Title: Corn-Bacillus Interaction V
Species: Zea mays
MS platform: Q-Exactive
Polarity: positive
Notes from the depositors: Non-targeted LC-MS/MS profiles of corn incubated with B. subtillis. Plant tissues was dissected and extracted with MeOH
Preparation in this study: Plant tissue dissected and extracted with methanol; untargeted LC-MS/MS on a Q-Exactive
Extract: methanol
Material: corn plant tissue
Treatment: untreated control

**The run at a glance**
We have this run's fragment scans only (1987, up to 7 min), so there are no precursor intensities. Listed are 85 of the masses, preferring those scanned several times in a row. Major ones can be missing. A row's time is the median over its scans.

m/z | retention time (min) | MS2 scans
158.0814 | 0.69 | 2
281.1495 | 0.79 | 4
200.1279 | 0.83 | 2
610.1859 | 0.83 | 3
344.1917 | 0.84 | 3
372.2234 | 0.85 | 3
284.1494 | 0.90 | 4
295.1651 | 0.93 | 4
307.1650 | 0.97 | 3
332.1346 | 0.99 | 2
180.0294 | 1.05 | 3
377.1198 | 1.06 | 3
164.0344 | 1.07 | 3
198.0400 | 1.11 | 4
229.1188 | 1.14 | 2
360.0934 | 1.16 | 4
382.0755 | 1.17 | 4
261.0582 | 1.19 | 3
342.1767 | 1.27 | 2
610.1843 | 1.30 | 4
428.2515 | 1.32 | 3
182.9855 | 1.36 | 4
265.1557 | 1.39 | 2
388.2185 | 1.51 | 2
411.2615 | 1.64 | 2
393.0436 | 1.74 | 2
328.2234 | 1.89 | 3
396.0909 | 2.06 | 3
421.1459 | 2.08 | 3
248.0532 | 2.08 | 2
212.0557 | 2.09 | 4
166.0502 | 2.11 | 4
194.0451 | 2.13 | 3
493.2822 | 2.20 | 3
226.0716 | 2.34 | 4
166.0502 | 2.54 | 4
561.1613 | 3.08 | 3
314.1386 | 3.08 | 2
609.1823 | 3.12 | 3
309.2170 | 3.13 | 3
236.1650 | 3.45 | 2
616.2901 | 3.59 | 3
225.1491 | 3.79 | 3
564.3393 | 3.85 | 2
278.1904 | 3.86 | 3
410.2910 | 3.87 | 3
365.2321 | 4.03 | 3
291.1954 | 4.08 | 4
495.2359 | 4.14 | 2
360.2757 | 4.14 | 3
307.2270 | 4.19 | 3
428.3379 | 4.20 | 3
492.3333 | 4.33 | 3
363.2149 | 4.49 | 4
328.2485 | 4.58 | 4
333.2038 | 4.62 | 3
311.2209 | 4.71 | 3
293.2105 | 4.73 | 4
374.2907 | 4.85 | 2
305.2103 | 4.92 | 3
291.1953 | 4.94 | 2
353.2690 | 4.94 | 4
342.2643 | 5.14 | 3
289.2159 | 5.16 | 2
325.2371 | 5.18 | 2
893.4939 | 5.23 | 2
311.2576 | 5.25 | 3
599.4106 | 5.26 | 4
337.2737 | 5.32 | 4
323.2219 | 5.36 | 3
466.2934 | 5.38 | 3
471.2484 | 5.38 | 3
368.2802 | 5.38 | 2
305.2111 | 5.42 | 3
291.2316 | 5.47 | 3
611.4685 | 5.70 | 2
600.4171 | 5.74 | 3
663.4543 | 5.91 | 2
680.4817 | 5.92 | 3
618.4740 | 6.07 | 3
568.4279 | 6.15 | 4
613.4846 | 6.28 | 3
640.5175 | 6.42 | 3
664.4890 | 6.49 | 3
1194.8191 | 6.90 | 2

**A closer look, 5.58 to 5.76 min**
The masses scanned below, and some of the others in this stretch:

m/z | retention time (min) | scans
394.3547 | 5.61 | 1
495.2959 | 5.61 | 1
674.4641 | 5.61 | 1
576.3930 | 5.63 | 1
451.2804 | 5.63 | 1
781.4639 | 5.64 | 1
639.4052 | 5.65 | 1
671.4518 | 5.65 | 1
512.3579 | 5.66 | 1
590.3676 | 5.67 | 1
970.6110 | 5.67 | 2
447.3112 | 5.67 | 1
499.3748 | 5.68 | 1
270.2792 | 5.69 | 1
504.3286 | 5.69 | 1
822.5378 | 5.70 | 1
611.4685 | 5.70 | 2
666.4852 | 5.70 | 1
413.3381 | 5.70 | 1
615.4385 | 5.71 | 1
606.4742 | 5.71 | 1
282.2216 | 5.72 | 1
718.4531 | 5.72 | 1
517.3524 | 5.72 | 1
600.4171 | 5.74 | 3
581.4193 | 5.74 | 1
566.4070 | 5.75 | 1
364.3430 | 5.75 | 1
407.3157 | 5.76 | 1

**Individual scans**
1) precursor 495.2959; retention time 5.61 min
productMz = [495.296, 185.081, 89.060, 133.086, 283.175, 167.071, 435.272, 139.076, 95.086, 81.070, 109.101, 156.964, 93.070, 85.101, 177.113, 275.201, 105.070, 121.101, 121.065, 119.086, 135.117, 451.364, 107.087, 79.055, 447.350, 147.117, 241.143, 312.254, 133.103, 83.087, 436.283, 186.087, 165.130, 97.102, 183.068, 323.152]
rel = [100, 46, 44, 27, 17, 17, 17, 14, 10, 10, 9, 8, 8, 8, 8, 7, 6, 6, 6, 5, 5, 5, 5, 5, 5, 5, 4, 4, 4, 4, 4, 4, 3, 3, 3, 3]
Ion formula probably C25H44NaO8+. This scan alone may not settle the call. Estimated probability 0.67.

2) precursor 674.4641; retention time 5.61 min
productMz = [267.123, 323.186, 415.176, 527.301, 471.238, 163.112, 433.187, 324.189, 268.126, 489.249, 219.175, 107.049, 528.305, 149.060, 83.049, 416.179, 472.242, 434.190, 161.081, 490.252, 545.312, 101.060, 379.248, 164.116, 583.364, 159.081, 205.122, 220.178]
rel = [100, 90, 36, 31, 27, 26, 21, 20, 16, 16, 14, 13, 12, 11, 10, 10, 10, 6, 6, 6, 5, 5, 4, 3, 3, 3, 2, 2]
Assigned product ions: 323.186 C18H27O5+, 267.123 C14H19O5+. Likely CC(C)(C)c1cc(CCC(=O)OCC(CO)(CO)COC(=O)CCc2cc(C(C)(C)C)c(O)c(C(C)(C)C)c2)cc(C(C)(C)C)c1O (C39H60O8, [M+NH4]+). Estimated probability 0.76.
Structure candidates for C39H60O8 [M+NH4]+, most likely first:
  CC(C)(C)c1cc(CCC(=O)OCC(CO)(CO)COC(=O)CCc2cc(C(C)(C)C)c(O)c(C(C)(C)C)c2)cc(C(C)(C)C)c1O, p=0.76
  something else, p=0.24

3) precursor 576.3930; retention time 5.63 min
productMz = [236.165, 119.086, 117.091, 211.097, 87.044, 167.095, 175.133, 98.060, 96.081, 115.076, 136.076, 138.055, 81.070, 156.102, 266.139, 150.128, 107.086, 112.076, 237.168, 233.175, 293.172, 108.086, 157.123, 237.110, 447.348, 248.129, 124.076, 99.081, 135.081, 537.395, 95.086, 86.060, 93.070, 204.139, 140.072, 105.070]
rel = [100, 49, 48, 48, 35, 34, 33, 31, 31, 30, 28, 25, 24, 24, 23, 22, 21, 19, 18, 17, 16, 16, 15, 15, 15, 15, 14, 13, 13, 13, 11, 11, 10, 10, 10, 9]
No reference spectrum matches. Candidate ion formulas, none certain: C33H54NO7+ 0.20. Precursor loses C5H7NO3 to 447.348. Low-mass fragments fit 119.086 C9H11+, 115.076 C6H11O2+, 98.060 C5H8NO+, 96.081 C6H10N+, 87.044 C4H7O2+.

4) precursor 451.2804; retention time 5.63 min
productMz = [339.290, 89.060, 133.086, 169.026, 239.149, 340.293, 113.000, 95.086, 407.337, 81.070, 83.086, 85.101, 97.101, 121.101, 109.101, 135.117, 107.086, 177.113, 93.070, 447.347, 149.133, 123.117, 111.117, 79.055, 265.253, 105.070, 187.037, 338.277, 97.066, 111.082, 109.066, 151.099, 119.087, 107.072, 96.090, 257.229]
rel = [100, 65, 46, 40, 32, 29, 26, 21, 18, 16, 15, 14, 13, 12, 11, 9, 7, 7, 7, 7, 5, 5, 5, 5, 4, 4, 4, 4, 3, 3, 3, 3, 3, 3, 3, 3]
C22H44O7P+; most likely C22H43O7P as [M+H]+. No structure assigned. Estimated probability 0.85.
Structure candidates for C22H43O7P [M+H]+, most likely first:
  CCCCCCCCC=CCCCCCCCC(=O)OCC(O)COP(=O)(O)OC, p=0.21
  CCCCCCCCC=CCCCCCCCC(=O)OC(CO)COP(=O)(O)OC, p=0.03
  something else, p=0.76

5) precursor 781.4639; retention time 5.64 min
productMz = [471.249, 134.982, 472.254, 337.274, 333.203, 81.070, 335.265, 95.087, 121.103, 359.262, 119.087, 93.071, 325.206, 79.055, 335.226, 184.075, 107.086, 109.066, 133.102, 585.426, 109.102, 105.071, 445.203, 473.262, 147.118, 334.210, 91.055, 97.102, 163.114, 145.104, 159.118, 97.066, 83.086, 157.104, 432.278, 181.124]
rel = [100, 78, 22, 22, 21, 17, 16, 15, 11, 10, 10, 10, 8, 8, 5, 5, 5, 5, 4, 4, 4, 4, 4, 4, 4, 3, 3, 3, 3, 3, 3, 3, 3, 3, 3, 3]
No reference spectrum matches. Formula: undetermined. Low-mass fragments fit 95.087 C7H11+, 93.071 C7H9+, 81.070 C6H9+, 79.055 C6H7+.

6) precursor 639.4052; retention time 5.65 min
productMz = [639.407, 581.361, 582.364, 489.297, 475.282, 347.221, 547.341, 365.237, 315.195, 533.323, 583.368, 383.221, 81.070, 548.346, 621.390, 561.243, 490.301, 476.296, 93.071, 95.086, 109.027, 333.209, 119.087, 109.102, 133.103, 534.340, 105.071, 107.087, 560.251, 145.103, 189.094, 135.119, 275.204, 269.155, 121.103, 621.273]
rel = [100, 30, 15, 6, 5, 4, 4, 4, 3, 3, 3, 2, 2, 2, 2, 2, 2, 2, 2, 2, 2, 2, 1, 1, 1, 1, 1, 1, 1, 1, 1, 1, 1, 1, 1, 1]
Ion formula probably C40H56NaO5+. This scan alone may not settle the call. Estimated probability 0.60.

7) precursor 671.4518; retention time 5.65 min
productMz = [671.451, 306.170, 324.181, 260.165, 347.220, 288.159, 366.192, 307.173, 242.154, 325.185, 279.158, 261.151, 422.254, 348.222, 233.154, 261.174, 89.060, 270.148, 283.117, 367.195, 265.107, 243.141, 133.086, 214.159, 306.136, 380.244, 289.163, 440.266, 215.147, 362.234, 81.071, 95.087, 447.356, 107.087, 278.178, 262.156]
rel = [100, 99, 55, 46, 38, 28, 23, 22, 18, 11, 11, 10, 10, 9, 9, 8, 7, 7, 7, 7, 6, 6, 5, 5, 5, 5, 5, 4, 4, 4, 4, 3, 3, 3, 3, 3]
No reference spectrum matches. Candidate ion formulas, none certain: C32H69N2O8P2+ 0.10. Low-mass fragments fit 89.060 C4H9O2+.

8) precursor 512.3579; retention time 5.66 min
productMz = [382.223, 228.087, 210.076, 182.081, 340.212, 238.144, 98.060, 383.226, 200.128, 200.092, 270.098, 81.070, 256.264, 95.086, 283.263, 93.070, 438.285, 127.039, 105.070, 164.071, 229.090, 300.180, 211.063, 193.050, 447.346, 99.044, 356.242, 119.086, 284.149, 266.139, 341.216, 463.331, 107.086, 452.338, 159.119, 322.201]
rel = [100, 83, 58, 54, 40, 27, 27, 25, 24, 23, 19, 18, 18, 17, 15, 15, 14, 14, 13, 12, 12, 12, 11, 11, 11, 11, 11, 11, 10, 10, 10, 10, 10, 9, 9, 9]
C28H50NO7+; most likely C28H49NO7 as [M+H]+. No structure assigned. This scan alone may not settle the call. Estimated probability 0.72.

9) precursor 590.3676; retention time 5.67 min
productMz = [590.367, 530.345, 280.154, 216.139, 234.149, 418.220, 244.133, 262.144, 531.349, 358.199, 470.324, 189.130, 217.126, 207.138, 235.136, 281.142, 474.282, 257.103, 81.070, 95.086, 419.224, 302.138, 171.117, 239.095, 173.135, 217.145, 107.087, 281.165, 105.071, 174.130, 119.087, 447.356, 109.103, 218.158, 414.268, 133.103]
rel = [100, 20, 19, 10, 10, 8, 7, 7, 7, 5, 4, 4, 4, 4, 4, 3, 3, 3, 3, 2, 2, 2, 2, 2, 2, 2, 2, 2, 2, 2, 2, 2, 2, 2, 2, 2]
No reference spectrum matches. Formula: undetermined. Precursor loses C2H4O2 to 530.345. Low-mass fragments fit 171.117 C13H15+, 105.071 C8H9+, 95.086 C7H11+, 81.070 C6H9+.

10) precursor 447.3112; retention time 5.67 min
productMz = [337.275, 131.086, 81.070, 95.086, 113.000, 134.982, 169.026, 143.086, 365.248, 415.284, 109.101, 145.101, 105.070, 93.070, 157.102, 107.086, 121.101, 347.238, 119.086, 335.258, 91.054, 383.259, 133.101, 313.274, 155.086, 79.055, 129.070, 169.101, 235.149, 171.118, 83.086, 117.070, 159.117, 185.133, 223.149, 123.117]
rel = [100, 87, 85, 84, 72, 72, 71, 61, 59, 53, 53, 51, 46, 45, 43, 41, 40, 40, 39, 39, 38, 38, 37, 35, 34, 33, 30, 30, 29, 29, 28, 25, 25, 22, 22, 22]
Ion formula probably C27H43O5+. This ion alone may not settle the call. Estimated probability 0.68.

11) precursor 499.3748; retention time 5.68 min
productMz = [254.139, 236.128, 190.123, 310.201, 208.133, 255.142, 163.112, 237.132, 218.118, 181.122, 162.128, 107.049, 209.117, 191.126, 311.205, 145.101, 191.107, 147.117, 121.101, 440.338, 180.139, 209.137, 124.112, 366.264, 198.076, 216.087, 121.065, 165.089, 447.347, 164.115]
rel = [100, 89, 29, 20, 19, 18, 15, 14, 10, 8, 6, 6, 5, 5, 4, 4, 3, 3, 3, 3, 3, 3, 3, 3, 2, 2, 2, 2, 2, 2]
Fragments: 310.201 C17H28NO4+, 254.139 C13H20NO4+, 236.128 C13H18NO3+, 190.123 C12H16NO+. Ion formula probably C27H51N2O6+. Estimated probability 0.61.

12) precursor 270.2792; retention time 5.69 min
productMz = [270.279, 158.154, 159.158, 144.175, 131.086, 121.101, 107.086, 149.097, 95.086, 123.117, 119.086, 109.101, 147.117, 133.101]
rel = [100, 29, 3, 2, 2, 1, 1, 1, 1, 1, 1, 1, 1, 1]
Fragment formulas: 158.154 C9H20NO+, 144.175 C9H22N+. C17H36NO+; most likely C17H35NO as [M+H]+. No structure assigned. Estimated probability 0.82. Class: Fatty Acyls.
Structure candidates for C17H35NO [M+H]+, most likely first:
  N-octylnonanamide, CCCCCCCCNC(=O)CCCCCCCC, p=0.14
  N-nonyloctanamide, CCCCCCCCCNC(=O)CCCCCCC, p=0.03
  something else, p=0.83

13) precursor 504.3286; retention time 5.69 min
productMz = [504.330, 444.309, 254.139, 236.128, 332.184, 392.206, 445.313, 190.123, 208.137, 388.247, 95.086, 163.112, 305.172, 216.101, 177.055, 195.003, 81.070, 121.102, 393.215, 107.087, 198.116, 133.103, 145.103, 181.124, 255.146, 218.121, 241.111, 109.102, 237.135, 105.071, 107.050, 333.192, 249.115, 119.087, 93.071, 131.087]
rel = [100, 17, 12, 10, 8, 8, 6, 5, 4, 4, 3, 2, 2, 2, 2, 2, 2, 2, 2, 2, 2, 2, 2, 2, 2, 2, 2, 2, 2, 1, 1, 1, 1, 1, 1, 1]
Assigned ions: 444.309 C25H43NNaO4+, 254.139 C13H20NO4+. Ion formula probably C27H47NNaO6+. Estimated probability 0.61.

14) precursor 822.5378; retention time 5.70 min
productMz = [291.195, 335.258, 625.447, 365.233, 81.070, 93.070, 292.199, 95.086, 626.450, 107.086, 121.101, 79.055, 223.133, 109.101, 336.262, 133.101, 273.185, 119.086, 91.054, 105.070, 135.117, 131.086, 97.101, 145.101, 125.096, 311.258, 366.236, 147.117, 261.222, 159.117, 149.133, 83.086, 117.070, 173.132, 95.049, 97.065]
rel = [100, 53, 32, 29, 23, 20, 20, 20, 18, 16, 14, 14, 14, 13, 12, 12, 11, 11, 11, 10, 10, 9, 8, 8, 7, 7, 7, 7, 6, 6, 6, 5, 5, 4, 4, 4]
Assigned ions: 625.447 C39H61O6+, 335.258 C21H35O3+, 291.195 C18H27O3+. C45H76NO12+; most likely C45H72O12 as [M+NH4]+. No structure assigned. Estimated probability 0.75.

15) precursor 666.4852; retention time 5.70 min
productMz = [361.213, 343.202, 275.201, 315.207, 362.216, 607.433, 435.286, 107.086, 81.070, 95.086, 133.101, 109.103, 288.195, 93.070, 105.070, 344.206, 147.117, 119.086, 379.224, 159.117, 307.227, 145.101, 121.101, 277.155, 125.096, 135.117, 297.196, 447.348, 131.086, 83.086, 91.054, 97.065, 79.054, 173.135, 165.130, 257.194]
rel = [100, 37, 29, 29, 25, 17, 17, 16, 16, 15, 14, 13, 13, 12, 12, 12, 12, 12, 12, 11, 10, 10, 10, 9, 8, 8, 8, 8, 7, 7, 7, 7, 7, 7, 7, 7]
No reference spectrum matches. Formula: undetermined. Low-mass fragments fit 133.101 C10H13+, 107.086 C8H11+, 95.086 C7H11+, 93.070 C7H9+, 81.070 C6H9+.

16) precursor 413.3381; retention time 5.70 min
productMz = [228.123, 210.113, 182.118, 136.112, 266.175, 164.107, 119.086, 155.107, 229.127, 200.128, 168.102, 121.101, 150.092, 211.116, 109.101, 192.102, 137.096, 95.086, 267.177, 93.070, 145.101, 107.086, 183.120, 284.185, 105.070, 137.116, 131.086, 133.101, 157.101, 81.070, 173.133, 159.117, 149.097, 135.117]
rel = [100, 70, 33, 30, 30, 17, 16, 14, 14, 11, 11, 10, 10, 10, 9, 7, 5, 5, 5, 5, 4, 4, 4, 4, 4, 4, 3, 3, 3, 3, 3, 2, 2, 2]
Fragments: 228.123 C11H18NO4+, 210.113 C11H16NO3+, 182.118 C10H16NO2+, 164.107 C10H14NO+, 136.112 C9H14N+, 119.086 C9H11+. Ion formula probably C23H45N2O4+. Estimated probability 0.78.

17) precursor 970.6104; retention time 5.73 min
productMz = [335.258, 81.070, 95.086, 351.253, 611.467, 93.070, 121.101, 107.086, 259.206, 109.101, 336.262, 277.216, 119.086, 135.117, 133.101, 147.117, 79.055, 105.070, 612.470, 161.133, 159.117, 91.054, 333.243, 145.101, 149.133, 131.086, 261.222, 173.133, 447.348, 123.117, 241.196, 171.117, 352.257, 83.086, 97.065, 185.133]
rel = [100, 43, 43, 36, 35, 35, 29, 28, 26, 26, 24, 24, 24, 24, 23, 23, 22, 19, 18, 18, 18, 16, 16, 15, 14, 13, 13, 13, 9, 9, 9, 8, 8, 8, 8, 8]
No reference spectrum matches. Formula: undetermined. Low-mass fragments fit 109.101 C8H13+, 107.086 C8H11+, 95.086 C7H11+, 93.070 C7H9+, 81.070 C6H9+.

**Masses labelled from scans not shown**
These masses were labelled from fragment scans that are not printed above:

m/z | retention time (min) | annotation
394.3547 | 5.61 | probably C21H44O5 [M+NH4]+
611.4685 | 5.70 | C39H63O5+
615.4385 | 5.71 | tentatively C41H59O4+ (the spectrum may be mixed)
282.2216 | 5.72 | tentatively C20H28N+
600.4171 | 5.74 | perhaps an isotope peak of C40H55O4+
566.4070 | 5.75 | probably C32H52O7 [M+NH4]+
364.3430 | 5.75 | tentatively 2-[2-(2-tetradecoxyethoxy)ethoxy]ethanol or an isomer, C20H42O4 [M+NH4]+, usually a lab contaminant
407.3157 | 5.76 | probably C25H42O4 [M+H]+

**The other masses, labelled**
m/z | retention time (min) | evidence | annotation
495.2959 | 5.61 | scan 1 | tentatively C25H44NaO8+
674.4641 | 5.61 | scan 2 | likely CC(C)(C)c1cc(CCC(=O)OCC(CO)(CO)COC(=O)CCc2cc(C(C)(C)C)c(O)c(C(C)(C)C)c2)cc(C(C)(C)C)c1O, C39H60O8 [M+NH4]+, usually a lab contaminant
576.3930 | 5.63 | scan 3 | unknown
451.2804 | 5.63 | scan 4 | probably C22H43O7P [M+H]+
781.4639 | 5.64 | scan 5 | unknown
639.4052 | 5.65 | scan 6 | tentatively C40H56NaO5+
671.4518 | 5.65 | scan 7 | unknown
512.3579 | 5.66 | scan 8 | probably C28H49NO7 [M+H]+
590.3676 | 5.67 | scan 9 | unknown
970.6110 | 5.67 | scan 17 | unknown
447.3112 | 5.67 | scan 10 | tentatively C27H43O5+
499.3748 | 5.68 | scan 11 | tentatively C27H51N2O6+
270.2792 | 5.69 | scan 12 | probably C17H35NO [M+H]+
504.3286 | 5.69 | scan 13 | tentatively C27H47NNaO6+
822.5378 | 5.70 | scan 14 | probably C45H72O12 [M+NH4]+
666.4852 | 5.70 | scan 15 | unknown
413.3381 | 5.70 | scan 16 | tentatively C23H45N2O4+
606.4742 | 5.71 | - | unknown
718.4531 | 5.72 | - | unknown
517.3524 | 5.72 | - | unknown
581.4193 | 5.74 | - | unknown